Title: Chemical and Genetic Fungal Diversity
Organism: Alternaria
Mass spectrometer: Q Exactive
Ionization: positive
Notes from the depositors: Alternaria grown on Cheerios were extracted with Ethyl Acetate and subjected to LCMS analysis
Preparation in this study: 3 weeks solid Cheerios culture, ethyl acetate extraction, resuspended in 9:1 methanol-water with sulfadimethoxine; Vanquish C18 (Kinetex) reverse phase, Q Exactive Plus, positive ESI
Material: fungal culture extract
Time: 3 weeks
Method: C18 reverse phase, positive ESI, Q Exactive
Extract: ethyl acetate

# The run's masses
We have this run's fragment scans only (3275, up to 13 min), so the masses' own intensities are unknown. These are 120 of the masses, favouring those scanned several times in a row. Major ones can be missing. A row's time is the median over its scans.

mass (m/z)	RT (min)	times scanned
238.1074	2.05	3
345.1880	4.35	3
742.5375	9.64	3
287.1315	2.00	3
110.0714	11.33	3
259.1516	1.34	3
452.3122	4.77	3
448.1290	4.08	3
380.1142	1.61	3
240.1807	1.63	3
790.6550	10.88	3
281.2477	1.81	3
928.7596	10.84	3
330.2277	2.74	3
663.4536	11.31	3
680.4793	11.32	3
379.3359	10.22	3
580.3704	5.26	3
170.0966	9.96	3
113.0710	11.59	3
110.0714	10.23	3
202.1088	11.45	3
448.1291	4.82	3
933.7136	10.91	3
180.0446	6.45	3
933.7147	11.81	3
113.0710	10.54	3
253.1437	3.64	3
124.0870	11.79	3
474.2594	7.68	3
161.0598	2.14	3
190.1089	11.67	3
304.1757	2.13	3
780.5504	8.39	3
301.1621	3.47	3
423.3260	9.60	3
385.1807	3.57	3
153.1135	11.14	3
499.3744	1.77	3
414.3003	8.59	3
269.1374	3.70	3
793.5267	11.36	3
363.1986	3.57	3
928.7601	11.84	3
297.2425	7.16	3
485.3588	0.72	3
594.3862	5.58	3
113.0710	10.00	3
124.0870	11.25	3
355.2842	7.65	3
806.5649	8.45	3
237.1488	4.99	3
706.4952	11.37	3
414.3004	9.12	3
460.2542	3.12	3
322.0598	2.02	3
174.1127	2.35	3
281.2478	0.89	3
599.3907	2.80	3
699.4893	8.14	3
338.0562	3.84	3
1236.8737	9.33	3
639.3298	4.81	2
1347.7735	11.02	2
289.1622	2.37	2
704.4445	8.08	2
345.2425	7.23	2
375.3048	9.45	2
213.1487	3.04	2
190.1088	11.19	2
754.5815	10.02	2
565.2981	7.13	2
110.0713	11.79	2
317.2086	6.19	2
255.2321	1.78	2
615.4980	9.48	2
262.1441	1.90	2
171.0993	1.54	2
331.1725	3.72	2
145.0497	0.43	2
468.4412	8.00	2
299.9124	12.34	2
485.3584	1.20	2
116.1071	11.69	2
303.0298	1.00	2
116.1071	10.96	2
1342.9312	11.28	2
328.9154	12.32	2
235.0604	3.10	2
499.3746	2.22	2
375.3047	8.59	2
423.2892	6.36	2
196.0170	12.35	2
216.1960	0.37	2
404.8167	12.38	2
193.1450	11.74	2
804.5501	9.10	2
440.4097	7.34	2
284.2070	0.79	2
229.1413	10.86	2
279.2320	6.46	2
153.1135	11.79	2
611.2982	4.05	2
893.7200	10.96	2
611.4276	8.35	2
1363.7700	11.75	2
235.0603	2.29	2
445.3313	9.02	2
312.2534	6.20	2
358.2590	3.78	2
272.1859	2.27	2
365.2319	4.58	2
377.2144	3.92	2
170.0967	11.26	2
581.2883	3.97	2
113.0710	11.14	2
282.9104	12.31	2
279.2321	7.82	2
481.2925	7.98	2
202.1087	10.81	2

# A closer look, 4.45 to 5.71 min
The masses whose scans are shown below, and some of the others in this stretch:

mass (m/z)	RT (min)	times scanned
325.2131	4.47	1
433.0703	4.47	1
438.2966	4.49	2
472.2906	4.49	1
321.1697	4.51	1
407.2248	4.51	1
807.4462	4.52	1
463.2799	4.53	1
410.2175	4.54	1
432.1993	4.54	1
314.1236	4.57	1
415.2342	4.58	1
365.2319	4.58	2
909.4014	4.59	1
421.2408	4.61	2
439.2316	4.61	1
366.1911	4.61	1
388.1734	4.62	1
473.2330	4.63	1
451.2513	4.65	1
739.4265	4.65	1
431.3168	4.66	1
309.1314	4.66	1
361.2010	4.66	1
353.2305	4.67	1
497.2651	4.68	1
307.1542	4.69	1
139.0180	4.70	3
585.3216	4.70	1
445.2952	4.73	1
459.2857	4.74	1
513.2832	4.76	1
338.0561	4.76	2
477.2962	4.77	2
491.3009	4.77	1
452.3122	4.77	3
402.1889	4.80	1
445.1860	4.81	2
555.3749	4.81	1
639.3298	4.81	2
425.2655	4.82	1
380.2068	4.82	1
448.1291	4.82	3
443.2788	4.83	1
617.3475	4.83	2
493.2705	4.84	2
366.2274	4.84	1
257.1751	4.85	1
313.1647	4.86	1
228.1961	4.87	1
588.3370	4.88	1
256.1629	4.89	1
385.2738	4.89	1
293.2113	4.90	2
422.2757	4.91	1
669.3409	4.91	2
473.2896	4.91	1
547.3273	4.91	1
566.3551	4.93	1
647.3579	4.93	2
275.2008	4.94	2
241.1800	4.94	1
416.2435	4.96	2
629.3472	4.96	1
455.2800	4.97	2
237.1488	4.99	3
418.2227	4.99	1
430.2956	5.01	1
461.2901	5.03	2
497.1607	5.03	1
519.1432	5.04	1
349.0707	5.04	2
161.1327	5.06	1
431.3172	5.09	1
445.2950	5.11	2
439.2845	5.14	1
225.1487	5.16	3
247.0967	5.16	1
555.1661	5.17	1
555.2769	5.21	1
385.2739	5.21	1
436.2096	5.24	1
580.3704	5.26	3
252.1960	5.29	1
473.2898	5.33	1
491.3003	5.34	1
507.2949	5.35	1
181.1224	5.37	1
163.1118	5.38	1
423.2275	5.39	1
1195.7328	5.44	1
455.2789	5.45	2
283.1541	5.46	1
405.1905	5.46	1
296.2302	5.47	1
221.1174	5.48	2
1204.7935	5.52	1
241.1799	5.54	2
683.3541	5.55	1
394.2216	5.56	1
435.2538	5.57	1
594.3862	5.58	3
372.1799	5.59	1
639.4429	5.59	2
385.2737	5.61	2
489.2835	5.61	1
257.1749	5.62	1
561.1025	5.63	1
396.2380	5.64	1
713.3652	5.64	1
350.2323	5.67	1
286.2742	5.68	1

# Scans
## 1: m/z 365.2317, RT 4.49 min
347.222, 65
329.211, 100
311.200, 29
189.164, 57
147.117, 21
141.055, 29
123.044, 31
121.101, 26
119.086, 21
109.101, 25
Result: Composition C21H33O5+; not identified further.
Peaks:
  109.101 C8H13+
  119.086 C9H11+
  121.101 C9H13+
  123.044 C7H7O2+
  141.055 C7H9O3+
  147.117 C11H15+
  189.164 C14H21+
  311.200 C21H27O2+ (loss of 3 H2O)
  329.211 C21H29O3+ (loss of 2 H2O)
  347.222 C21H31O4+ (loss of H2O)

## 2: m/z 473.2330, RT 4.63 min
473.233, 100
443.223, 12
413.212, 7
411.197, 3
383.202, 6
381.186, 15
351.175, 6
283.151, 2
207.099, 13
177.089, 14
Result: Ion formula probably C17H34N6NaO8+.
Peaks:
  381.186 C14H26N6NaO5+ (loss of C3H8O3)
  383.202 C14H28N6NaO5+ (loss of C3H6O3)
  411.197 C15H28N6NaO6+ (loss of C2H6O2)
  413.212 C15H30N6NaO6+ (loss of C2H4O2)
  443.223 C16H32N6NaO7+ (loss of CH2O)
  473.233 C17H34N6NaO8+ (precursor)

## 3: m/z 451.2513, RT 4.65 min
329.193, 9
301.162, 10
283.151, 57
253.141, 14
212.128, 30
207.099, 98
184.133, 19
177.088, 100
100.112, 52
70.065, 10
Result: Fragments with one fitting formula: 100.112 C6H14N+, 70.065 C4H8N+. No formula scored well. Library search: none.

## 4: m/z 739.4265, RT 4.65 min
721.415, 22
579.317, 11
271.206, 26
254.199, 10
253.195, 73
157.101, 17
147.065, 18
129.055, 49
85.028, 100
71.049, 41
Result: Tentatively CC1OC(OC2C(OC3CCC4(C)C(=CCC5C4CCC4(C)C5CC5OC6(CCC(CO)CO6)C(C)C54)C3)OC(CO)C(O)C2O)C(O)C(O)C1O or a related isomer (C39H62O13, [M+H]+). Likely class: Steroids and steroid derivatives.
Peaks:
  71.049 C4H7O+
  85.028 C4H5O2+
  129.055 C6H9O3+
  147.065 C6H11O4+
  157.101 C12H13+
  253.195 C19H25+
  271.206 C19H27O+
  579.317 C31H47O10+
  721.415 C39H61O12+ (loss of H2O)

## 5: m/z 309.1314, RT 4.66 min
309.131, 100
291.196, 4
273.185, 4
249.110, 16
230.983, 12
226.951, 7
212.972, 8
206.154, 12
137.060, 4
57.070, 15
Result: Ion formula probably C14H22NaO6+.

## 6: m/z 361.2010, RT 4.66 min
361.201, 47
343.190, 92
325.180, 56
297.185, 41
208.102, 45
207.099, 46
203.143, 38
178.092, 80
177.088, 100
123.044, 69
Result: C21H29O5+; most likely C21H28O5 as [M+H]+. No structure assigned.
Peaks:
  123.044 C7H7O2+
  203.143 C14H19O+
  297.185 C20H25O2+ (loss of CH2O2 + H2O)
  325.180 C21H25O3+ (loss of 2 H2O)
  343.190 C21H27O4+ (loss of H2O)
  361.201 C21H29O5+ (precursor)

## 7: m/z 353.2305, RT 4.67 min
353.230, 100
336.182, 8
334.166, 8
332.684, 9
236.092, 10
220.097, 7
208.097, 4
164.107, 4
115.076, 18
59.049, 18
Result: Ion formula probably C18H34NaO5+. A better scan would help confirm this.
Peaks:
  59.049 C3H7O+
  115.076 C6H11O2+
  353.230 C18H34NaO5+ (precursor)

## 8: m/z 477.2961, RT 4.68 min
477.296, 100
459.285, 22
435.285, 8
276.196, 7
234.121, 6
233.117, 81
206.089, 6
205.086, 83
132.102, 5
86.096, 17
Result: Ion formula probably C26H41N2O6+.
Peaks:
  86.096 C5H12N+
  132.102 C6H14NO2+
  205.086 C12H13O3+
  233.117 C14H17O3+
  276.196 C17H26NO2+
  435.285 C24H39N2O5+ (loss of C2H2O)
  459.285 C26H39N2O5+ (loss of H2O)
  477.296 C26H41N2O6+ (precursor)

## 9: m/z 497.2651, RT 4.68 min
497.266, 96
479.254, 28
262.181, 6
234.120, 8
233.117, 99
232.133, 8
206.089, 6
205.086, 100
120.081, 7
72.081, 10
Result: Ion formula probably C28H37N2O6+.
Peaks:
  72.081 C4H10N+
  120.081 C8H10N+
  205.086 C12H13O3+
  232.133 C14H18NO2+
  233.117 C14H17O3+
  262.181 C16H24NO2+
  479.254 C28H35N2O5+ (loss of H2O)
  497.266 C28H37N2O6+ (precursor)

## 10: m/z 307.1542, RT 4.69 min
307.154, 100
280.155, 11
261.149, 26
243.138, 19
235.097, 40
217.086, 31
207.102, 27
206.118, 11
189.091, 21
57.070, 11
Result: C17H23O5+; most likely C17H22O5 as [M+H]+. No structure assigned.
Possible structures for C17H22O5 [M+H]+ (probability):
  50% Tenulin, CC1CC2OC(=O)C3(C)C2C(OC3(C)O)C2(C)C(=O)C=CC12
  11% CC(C)(C)C1C2OC(=O)C1C1(C)CC3OC34C(=O)OC2C14C
  7% CC1CCC23C4C(=O)OC2(C1)OC1OC(=O)C4C1(C)C3(C)C
  4% Manginoid D, CC1=C2CCC(C)(O)C2CC2(C1)C(=O)C1CC(O)(CO1)C2=O
  28% something else
Peaks:
  57.070 C4H9+
  189.091 C12H13O2+
  207.102 C12H15O3+
  217.086 C13H13O3+ (loss of C4H10O2)
  235.097 C13H15O4+ (loss of C4H8O)
  243.138 C16H19O2+ (loss of CH2O2 + H2O)
  261.149 C16H21O3+ (loss of CH2O2)
  307.154 C17H23O5+ (precursor)

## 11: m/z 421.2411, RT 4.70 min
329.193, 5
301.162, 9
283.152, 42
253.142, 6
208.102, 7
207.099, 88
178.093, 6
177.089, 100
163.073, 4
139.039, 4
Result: [M+H]+ of C16H32N6O7, probably COCOCN(COC)c1nc(N(COC)COC)nc(N(COC)COC)n1. Likely class: Organonitrogen compounds.
Possible structures for C16H32N6O7 [M+H]+ (probability):
  75% COCOCN(COC)c1nc(N(COC)COC)nc(N(COC)COC)n1
  25% something else
Peaks:
  139.039 C7H7O3+
  163.073 C6H7N6+
  177.089 C7H9N6+
  207.099 C8H11N6O+
  301.162 C11H21N6O4+
  329.193 C13H25N6O4+ (loss of C3H8O3)

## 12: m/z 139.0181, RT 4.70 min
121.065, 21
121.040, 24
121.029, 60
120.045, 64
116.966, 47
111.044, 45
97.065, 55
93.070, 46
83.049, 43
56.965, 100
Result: Probably not a sample metabolite as such: calcium adduct ion, CaC4H7N2O+. A better scan would help confirm this.

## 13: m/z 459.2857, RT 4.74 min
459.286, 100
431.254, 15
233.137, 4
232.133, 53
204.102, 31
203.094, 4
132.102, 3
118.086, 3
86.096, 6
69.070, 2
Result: Ion formula probably C26H39N2O5+.
Peaks:
  69.070 C5H9+
  86.096 C5H12N+
  118.086 C5H12NO2+
  132.102 C6H14NO2+
  204.102 C12H14NO2+
  232.133 C14H18NO2+
  431.254 C24H35N2O5+ (loss of C2H4)
  459.286 C26H39N2O5+ (precursor)

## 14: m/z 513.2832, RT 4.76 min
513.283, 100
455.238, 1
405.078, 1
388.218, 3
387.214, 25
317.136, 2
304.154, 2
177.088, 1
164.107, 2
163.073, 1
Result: C28H42NaO7+; most likely C28H42O7 as [M+Na]+. No structure assigned.
Peaks:
  163.073 C8H12NaO2+
  177.088 C9H14NaO2+
  317.136 C16H22NaO5+
  387.214 C21H32NaO5+
  513.283 C28H42NaO7+ (precursor)

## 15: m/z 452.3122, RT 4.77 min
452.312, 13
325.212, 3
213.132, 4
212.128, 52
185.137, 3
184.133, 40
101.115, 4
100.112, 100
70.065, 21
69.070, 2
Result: C24H42N3O5+; most likely C24H41N3O5 as [M+H]+. No structure assigned. Likely class: Peptidomimetics.
Peaks:
  70.065 C4H8N+
  100.112 C6H14N+
  184.133 C10H18NO2+
  212.128 C11H18NO3+
  452.312 C24H42N3O5+ (precursor)

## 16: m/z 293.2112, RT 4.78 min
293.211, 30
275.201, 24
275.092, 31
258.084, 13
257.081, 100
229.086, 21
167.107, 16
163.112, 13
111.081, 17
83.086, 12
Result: Composition C18H29O3+; not identified further.

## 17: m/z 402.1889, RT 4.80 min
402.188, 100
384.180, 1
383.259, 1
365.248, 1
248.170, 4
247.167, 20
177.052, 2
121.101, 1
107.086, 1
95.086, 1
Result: Ion formula probably C20H29NNaO6+.
Peaks:
  177.052 C8H10NaO3+
  247.167 C14H24NaO2+
  402.188 C20H29NNaO6+ (precursor)

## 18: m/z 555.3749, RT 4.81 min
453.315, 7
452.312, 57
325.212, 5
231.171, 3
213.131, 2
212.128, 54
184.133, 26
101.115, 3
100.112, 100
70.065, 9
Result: C28H51N4O7+; most likely C28H50N4O7 as [M+H]+. No structure assigned.
Peaks:
  70.065 C4H8N+
  100.112 C6H14N+
  184.133 C10H18NO2+
  212.128 C11H18NO3+
  325.212 C17H29N2O4+
  452.312 C24H42N3O5+

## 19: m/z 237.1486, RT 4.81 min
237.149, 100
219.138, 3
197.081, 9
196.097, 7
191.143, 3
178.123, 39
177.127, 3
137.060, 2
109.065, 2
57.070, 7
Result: C14H21O3+; most likely C14H20O3 as [M+H]+. No structure assigned.

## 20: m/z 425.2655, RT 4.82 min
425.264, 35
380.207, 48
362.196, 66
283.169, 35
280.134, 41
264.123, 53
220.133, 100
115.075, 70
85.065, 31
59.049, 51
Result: Mass differences fit C2H7N to 380.207. Ranked ion formulas (unconfirmed): C22H37N2O6+, score 0.79. Top candidate: [M+H]+ of C22H36N2O6. If C22H37N2O6+: fragments: 380.207 C20H30NO6+, 362.196 C20H28NO5+, 283.169 C19H23O2+, 264.123 C14H18NO4+, 220.133 C13H18NO2+, 115.075 C6H11O2+, 85.065 C5H9O+, 59.049 C3H7O+. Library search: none.

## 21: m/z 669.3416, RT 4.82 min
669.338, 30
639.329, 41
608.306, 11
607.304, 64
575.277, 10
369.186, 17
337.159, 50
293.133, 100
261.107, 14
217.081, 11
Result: Ion formula probably C24H46N12NaO9+.
Possible structures for C24H46N12O9 [M+Na]+ (probability):
  18% COCN(COC)c1nc(NCOCNc2nc(N(COC)COC)nc(N(COC)COC)n2)nc(N(COC)COC)n1
  82% something else
Peaks:
  217.081 C7H10N6NaO+
  261.107 C9H14N6NaO2+
  607.304 C22H40N12NaO7+ (loss of C2H6O2)
  639.329 C23H44N12NaO8+ (loss of CH2O)
  669.338 C24H46N12NaO9+ (precursor)

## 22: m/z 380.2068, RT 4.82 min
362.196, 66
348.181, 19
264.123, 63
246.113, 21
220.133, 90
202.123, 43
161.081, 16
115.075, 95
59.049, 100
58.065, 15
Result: Composition C20H30NO6+; not identified further.
Peaks:
  58.065 C3H8N+
  59.049 C3H7O+
  115.075 C6H11O2+
  161.081 C7H13O4+
  202.123 C13H16NO+
  220.133 C13H18NO2+
  246.113 C14H16NO3+
  264.123 C14H18NO4+
  348.181 C19H26NO5+ (loss of CH4O)
  362.196 C20H28NO5+ (loss of H2O)

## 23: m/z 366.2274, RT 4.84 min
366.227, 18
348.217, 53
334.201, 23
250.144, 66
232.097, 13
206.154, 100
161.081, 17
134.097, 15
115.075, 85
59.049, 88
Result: Composition C20H32NO5+; not identified further.
Peaks:
  59.049 C3H7O+
  115.075 C6H11O2+
  134.097 C9H12N+
  161.081 C7H13O4+
  206.154 C13H20NO+
  250.144 C14H20NO3+
  334.201 C19H28NO4+ (loss of CH4O)
  348.217 C20H30NO4+ (loss of H2O)
  366.227 C20H32NO5+ (precursor)

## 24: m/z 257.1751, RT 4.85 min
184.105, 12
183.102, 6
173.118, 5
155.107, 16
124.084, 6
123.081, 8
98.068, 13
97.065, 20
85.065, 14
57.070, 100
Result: C14H25O4+; most likely C14H24O4 as [M+H]+. No structure assigned.
Peaks:
  57.070 C4H9+
  85.065 C5H9O+
  97.065 C6H9O+
  123.081 C8H11O+
  155.107 C9H15O2+
  173.118 C9H17O3+ (loss of C5H8O)
  183.102 C10H15O3+ (loss of C4H10O)

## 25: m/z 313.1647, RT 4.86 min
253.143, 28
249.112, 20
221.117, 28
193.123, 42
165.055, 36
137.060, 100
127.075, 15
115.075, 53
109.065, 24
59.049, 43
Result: C16H25O6+; most likely C16H24O6 as [M+H]+. No structure assigned.
Possible structures for C16H24O6 [M+H]+ (probability):
  35% Murranofuran A, CCC(C)(C(=O)OC)C(=O)C1=COC(OC)C1C(C)C(C)=O
  65% something else
Peaks:
  59.049 C3H7O+
  109.065 C7H9O+
  115.075 C6H11O2+
  127.075 C7H11O2+
  137.060 C8H9O2+
  165.055 C9H9O3+
  193.123 C12H17O2+
  221.117 C13H17O3+ (loss of C3H8O3)
  249.112 C14H17O4+
  253.143 C14H21O4+ (loss of C2H4O2)

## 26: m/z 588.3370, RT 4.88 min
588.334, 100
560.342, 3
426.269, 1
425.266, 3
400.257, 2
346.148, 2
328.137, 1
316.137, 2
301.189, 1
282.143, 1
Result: C28H47N5NaO7+; most likely C28H47N5O7 as [M+Na]+. No structure assigned. Likely class: Peptidomimetics.
Peaks:
  282.143 C11H21N3NaO4+
  301.189 C16H26N2NaO2+
  346.148 C14H21N5NaO4+
  426.269 C18H37N5NaO5+
  560.342 C27H47N5NaO6+ (loss of CO)
  588.334 C28H47N5NaO7+ (precursor)

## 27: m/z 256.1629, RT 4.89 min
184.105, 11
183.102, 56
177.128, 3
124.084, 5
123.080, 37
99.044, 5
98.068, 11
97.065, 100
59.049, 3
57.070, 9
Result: Ion formula probably C14H23O4+. What was isolated is the M+1 isotope of that ion.

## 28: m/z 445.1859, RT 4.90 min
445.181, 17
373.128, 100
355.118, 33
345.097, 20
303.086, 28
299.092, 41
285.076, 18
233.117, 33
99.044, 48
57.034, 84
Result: Ion formula probably C24H29O8+.
Peaks:
  57.034 C3H5O+
  99.044 C5H7O2+
  233.117 C14H17O3+
  285.076 C16H13O5+
  299.092 C17H15O5+
  303.086 C16H15O6+
  345.097 C18H17O7+
  355.118 C20H19O6+ (loss of C4H10O2)
  373.128 C20H21O7+ (loss of C4H8O)
  445.181 C24H29O8+ (precursor)

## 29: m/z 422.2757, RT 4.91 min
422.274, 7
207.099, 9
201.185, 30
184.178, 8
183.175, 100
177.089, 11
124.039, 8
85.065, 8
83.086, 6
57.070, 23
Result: Fragments with one fitting formula: 124.039 C6H6NO2+, 85.065 C5H9O+, 83.086 C6H11+, 57.070 C4H9+. Ranked ion formulas (unconfirmed): C20H40NO8+, score 0.12. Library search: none.

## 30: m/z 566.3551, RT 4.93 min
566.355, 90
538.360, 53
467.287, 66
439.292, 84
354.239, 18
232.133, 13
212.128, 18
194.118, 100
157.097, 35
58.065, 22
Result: Appears at about the same time as scan 26, and together they fit one molecule, C28H47N5O7, as [M+Na]+ there and [M+H]+ here. Tentatively CCC1OC(=O)CCNC(=O)C(C)N(C)C(=O)C(C(C)C)N(C)C(=O)C(C(C)CC)NC(=O)C2CCCN2C1=O or a related isomer (C28H47N5O7, [M+H]+). Likely class: Peptidomimetics.
Peaks:
  58.065 C3H8N+
  157.097 C7H13N2O2+
  194.118 C11H16NO2+
  212.128 C11H18NO3+
  232.133 C14H18NO2+
  354.239 C18H32N3O4+
  439.292 C22H39N4O5+
  467.287 C23H39N4O6+ (loss of C5H9NO)
  538.360 C27H48N5O6+ (loss of CO)
  566.355 C28H48N5O7+ (precursor)

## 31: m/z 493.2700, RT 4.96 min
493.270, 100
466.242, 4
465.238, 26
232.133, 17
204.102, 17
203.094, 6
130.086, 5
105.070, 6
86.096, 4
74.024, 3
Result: C29H37N2O5+; most likely C29H36N2O5 as [M+H]+. No structure assigned.
Peaks:
  74.024 C2H4NO2+
  86.096 C5H12N+
  105.070 C8H9+
  130.086 C6H12NO2+
  203.094 C12H13NO2+•
  204.102 C12H14NO2+
  232.133 C14H18NO2+
  465.238 C27H33N2O5+ (loss of C2H4)
  493.270 C29H37N2O5+ (precursor)

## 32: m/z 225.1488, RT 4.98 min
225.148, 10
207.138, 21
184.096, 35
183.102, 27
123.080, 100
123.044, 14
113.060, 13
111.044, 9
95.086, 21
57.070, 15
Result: C13H21O3+; most likely C13H20O3 as [M+H]+. No structure assigned.
Peaks:
  57.070 C4H9+
  95.086 C7H11+
  111.044 C6H7O2+
  113.060 C6H9O2+
  123.044 C7H7O2+
  123.080 C8H11O+
  183.102 C10H15O3+ (loss of C3H6)
  207.138 C13H19O2+ (loss of H2O)
  225.148 C13H21O3+ (precursor)

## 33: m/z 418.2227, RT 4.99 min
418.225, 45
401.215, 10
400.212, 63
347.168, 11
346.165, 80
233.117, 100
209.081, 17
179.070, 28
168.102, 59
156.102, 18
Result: Composition C23H32NO6+; not identified further.
Peaks:
  156.102 C8H14NO2+
  168.102 C9H14NO2+
  179.070 C10H11O3+
  209.081 C11H13O4+
  233.117 C14H17O3+
  346.165 C19H24NO5+ (loss of C4H8O)
  400.212 C23H30NO5+ (loss of H2O)
  418.225 C23H32NO6+ (precursor)

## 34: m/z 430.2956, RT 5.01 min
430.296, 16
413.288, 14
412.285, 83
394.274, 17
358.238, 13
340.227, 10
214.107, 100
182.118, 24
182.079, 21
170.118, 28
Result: Level 2: C26H39NO4 | [M+H]+ | CCC(C)c1c(O)c(C(=O)C2C3C(C)CC(C)CC3C=CC2C2(C)OC2C)c(O)n1C.
Peaks:
  170.118 C9H16NO2+ (piece *c1c(O)c(C(C)CC)n(C)c1O)
  182.118 C10H16NO2+
  214.107 C10H16NO4+
  340.227 C22H30NO2+ (loss of C4H10O2)
  358.238 C22H32NO3+ (piece *C1C=CC2CC(C)CC(C)C2C1C(=O)c1c(O)c(C(C)CC)n(C)c1O)
  394.274 C26H36NO2+ (loss of 2 H2O)
  412.285 C26H38NO3+ (loss of H2O)
  430.296 C26H40NO4+ (precursor)

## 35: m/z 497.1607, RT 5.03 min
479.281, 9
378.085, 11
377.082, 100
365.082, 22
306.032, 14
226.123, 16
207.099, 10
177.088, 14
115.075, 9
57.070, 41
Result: Fragments with one fitting formula: 115.075 C6H11O2+, 57.070 C4H9+. No formula scored well. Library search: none.

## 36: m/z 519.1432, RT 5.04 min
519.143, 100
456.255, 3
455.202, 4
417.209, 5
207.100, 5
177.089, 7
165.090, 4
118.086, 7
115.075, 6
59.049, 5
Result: Fragments with one fitting formula: 118.086 C5H12NO2+, 115.075 C6H11O2+, 59.049 C3H7O+. No formula scored well. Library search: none.

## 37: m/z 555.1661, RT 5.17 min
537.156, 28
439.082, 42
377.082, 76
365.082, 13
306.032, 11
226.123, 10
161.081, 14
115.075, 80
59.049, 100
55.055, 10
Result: Formula only (level 4): C23H20F2N10O5, [M+H]+.
Peaks:
  55.055 C4H7+
  59.049 C3H7O+
  115.075 C6H11O2+
  161.081 C7H13O4+
  537.156 C23H19F2N10O4+ (loss of H2O)

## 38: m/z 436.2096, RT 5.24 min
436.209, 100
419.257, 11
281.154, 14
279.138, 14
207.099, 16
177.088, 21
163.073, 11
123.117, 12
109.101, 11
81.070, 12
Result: Composition C24H31NNaO5+; not identified further. This ion alone may not settle the call.
Peaks:
  81.070 C6H9+
  109.101 C8H13+
  123.117 C9H15+
  163.073 C8H12NaO2+
  177.088 C9H14NaO2+
  207.099 C10H16NaO3+
  279.138 C19H19O2+
  281.154 C19H21O2+
  436.209 C24H31NNaO5+ (precursor)

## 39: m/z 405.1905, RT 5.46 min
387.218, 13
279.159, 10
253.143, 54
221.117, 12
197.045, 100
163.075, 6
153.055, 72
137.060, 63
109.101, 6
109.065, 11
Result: C22H29O7+; most likely C22H28O7 as [M+H]+. No structure assigned.
Possible structures for C22H28O7 [M+H]+ (probability):
  19% c1ccc2c(c1)OCCOCCOCCOc1ccccc1OCCOCCO2
  81% something else
Peaks:
  109.065 C7H9O+
  109.101 C8H13+
  137.060 C8H9O2+
  153.055 C8H9O3+
  163.075 C10H11O2+
  197.045 C9H9O5+
  221.117 C13H17O3+
  253.143 C14H21O4+
  279.159 C16H23O4+

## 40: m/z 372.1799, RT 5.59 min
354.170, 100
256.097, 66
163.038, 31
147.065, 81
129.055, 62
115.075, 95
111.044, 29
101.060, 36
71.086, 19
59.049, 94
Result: Ion formula probably C21H26NO5+.
Peaks:
  59.049 C3H7O+
  71.086 C5H11+
  101.060 C5H9O2+
  111.044 C6H7O2+
  115.075 C6H11O2+
  129.055 C6H9O3+
  147.065 C6H11O4+
  163.038 C9H7O3+
  256.097 C15H14NO3+
  354.170 C21H24NO4+ (loss of H2O)

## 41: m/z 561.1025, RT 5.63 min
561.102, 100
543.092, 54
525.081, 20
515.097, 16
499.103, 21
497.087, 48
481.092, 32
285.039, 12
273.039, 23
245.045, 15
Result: Composition C29H21O12+; not identified further.
Peaks:
  245.045 C13H9O5+
  273.039 C14H9O6+
  285.039 C15H9O6+
  481.092 C28H17O8+ (loss of CH4O4)
  497.087 C28H17O9+ (loss of CH2O2 + H2O)
  499.103 C28H19O9+ (loss of CH2O3)
  515.097 C28H19O10+ (loss of CH2O2)
  525.081 C29H17O10+ (loss of 2 H2O)
  543.092 C29H19O11+ (loss of H2O)
  561.102 C29H21O12+ (precursor)

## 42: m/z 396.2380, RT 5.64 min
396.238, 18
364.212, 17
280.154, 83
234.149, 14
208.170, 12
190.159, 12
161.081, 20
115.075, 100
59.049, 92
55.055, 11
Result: C21H34NO6+; most likely C21H33NO6 as [M+H]+. No structure assigned.
Peaks:
  55.055 C4H7+
  59.049 C3H7O+
  115.075 C6H11O2+
  161.081 C7H13O4+
  190.159 C13H20N+
  208.170 C13H22NO+
  234.149 C14H20NO2+
  280.154 C15H22NO4+
  364.212 C20H30NO5+ (loss of CH4O)
  396.238 C21H34NO6+ (precursor)

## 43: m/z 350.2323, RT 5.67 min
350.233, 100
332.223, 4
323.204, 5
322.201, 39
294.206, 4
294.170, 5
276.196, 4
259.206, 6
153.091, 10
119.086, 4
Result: Composition C20H32NO4+; not identified further.
Peaks:
  119.086 C9H11+
  153.091 C9H13O2+
  259.206 C18H27O+ (loss of C2H5NO3)
  276.196 C17H26NO2+ (loss of C3H6O2)
  294.170 C16H24NO4+ (loss of C4H8)
  294.206 C17H28NO3+ (loss of C3H4O)
  322.201 C18H28NO4+ (loss of C2H4)
  332.223 C20H30NO3+ (loss of H2O)
  350.233 C20H32NO4+ (precursor)

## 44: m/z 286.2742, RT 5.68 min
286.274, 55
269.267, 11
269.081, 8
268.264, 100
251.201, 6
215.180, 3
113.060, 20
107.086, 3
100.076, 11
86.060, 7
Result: C17H36NO2+; most likely C17H35NO2 as [M+H]+. No structure assigned.
Peaks:
  86.060 C4H8NO+
  100.076 C5H10NO+
  113.060 C6H9O2+
  268.264 C17H34NO+ (loss of H2O)
  286.274 C17H36NO2+ (precursor)

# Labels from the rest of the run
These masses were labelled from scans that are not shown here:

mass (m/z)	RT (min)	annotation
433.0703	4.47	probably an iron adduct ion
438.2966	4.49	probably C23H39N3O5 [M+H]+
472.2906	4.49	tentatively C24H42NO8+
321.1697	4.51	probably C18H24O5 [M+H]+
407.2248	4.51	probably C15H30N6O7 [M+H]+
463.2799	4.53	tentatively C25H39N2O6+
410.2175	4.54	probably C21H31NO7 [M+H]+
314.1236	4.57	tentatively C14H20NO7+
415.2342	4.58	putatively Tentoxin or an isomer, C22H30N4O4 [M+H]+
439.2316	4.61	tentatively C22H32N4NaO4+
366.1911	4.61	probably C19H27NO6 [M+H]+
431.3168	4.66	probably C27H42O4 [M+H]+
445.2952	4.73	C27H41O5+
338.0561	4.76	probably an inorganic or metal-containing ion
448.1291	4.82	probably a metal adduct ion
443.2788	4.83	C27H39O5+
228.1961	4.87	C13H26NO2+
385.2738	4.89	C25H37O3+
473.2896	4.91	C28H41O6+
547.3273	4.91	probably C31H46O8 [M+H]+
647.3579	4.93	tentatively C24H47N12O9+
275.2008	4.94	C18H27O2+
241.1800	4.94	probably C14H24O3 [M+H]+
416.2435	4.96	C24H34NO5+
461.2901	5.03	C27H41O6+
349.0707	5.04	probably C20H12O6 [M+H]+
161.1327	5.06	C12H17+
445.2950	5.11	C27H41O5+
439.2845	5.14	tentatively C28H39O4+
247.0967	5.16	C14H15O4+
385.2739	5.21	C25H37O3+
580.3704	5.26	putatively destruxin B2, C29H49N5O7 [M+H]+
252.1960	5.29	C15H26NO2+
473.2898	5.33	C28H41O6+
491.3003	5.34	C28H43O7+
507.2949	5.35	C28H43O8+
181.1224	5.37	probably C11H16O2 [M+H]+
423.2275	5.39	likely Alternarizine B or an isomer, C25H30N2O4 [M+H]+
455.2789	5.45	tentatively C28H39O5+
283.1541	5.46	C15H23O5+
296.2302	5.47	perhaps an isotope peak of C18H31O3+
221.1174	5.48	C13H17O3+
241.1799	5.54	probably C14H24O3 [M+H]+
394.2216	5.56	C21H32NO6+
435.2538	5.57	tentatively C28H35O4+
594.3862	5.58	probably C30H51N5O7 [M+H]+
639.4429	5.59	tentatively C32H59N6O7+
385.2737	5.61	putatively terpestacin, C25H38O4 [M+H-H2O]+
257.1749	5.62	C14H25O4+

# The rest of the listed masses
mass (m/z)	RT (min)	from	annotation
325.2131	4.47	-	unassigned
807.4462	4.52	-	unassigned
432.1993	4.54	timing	probably [M+Na]+ of the molecule that gives 410.2175 (C21H31NO7)
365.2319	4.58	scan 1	C21H33O5+
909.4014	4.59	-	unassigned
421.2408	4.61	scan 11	likely COCOCN(COC)c1nc(N(COC)COC)nc(N(COC)COC)n1, C16H32N6O7 [M+H]+, usually a lab contaminant
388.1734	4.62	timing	probably [M+Na]+ of the molecule that gives 366.1911 (C19H27NO6)
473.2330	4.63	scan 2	tentatively C17H34N6NaO8+
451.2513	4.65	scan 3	unassigned
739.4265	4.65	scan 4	tentatively CC1OC(OC2C(OC3CCC4(C)C(=CCC5C4CCC4(C)C5CC5OC6(CCC(CO)CO6)C(C)C54)C3)OC(CO)C(O)C2O)C(O)C(O)C1O or an isomer, C39H62O13 [M+H]+
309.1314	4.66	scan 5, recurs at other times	tentatively C14H22NaO6+ (perhaps background, or a peak's tail)
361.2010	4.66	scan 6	probably C21H28O5 [M+H]+
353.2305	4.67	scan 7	tentatively C18H34NaO5+
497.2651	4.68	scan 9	tentatively C28H37N2O6+
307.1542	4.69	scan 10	probably C17H22O5 [M+H]+
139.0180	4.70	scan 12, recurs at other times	probably a calcium adduct ion (perhaps background, or a peak's tail)
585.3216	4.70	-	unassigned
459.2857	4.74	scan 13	tentatively C26H39N2O5+
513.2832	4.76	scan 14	probably C28H42O7 [M+Na]+
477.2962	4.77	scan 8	tentatively C26H41N2O6+
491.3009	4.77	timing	probably [M+H]+ of the molecule that gives 513.2832 (C28H42O7)
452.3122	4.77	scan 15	probably C24H41N3O5 [M+H]+
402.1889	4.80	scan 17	tentatively C20H29NNaO6+
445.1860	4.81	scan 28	tentatively C24H29O8+
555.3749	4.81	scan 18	probably C28H50N4O7 [M+H]+
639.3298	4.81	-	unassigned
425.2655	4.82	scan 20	unassigned
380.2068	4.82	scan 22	C20H30NO6+
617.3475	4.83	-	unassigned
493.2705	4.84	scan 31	probably C29H36N2O5 [M+H]+
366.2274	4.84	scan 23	C20H32NO5+
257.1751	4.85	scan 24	probably C14H24O4 [M+H]+
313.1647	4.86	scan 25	probably C16H24O6 [M+H]+
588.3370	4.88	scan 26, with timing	probably [M+Na]+ of the molecule that gives 566.3551 (C28H47N5O7)
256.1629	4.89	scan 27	perhaps an isotope peak of C14H23O4+
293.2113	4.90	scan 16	probably C18H29O3+
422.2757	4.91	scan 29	unassigned
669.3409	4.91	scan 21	tentatively C24H46N12NaO9+
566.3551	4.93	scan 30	tentatively CCC1OC(=O)CCNC(=O)C(C)N(C)C(=O)C(C(C)C)N(C)C(=O)C(C(C)CC)NC(=O)C2CCCN2C1=O or an isomer, C28H47N5O7 [M+H]+
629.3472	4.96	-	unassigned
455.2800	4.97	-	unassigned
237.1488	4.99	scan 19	probably C14H20O3 [M+H]+
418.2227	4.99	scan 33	C23H32NO6+
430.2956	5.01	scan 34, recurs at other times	putatively CCC(C)c1c(O)c(C(=O)C2C3C(C)CC(C)CC3C=CC2C2(C)OC2C)c(O)n1C, C26H39NO4 [M+H]+ (perhaps background, or a peak's tail)
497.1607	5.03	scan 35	unassigned
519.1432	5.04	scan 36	unassigned
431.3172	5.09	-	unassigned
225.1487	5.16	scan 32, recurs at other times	probably C13H20O3 [M+H]+ (perhaps background, or a peak's tail)
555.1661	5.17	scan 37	probably C23H20F2N10O5 [M+H]+
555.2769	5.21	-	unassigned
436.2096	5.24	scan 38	probably C24H31NNaO5+
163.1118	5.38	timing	probably [M+H-H2O]+ of the molecule that gives 181.1224 (C11H16O2)
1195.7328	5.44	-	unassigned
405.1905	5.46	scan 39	probably C22H28O7 [M+H]+
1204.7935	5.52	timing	probably [2M+NH4]+ of the molecule that gives 594.3862 (C30H51N5O7)
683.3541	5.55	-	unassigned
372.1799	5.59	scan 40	tentatively C21H26NO5+
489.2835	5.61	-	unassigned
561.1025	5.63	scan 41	C29H21O12+
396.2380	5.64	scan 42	probably C21H33NO6 [M+H]+
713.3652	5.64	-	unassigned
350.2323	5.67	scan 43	C20H32NO4+
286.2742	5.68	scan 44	probably C17H35NO2 [M+H]+

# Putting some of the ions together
- At 4.54 min, 2 masses probably come from one molecule, C21H31NO7: 410.2175 [M+H]+ and 432.1993 [M+Na]+.
- At 4.61 min, 2 masses probably come from one molecule, C19H27NO6: 366.1911 [M+H]+ and 388.1734 [M+Na]+.
- At 4.76 min, 2 masses probably come from one molecule, C28H42O7: 513.2832 [M+Na]+ and 491.3009 [M+H]+.
- At 4.93 min, 2 masses probably come from one molecule, tentatively CCC1OC(=O)CCNC(=O)C(C)N(C)C(=O)C(C(C)C)N(C)C(=O)C(C(C)CC)NC(=O)C2CCCN2C1=O or an isomer (C28H47N5O7): 566.3551 [M+H]+ and 588.3370 [M+Na]+.
- At 5.37 min, 2 masses probably come from one molecule, C11H16O2: 181.1224 [M+H]+ and 163.1118 [M+H-H2O]+.
- At 5.58 min, 2 masses probably come from one molecule, C30H51N5O7: 594.3862 [M+H]+ and 1204.7935 [2M+NH4]+.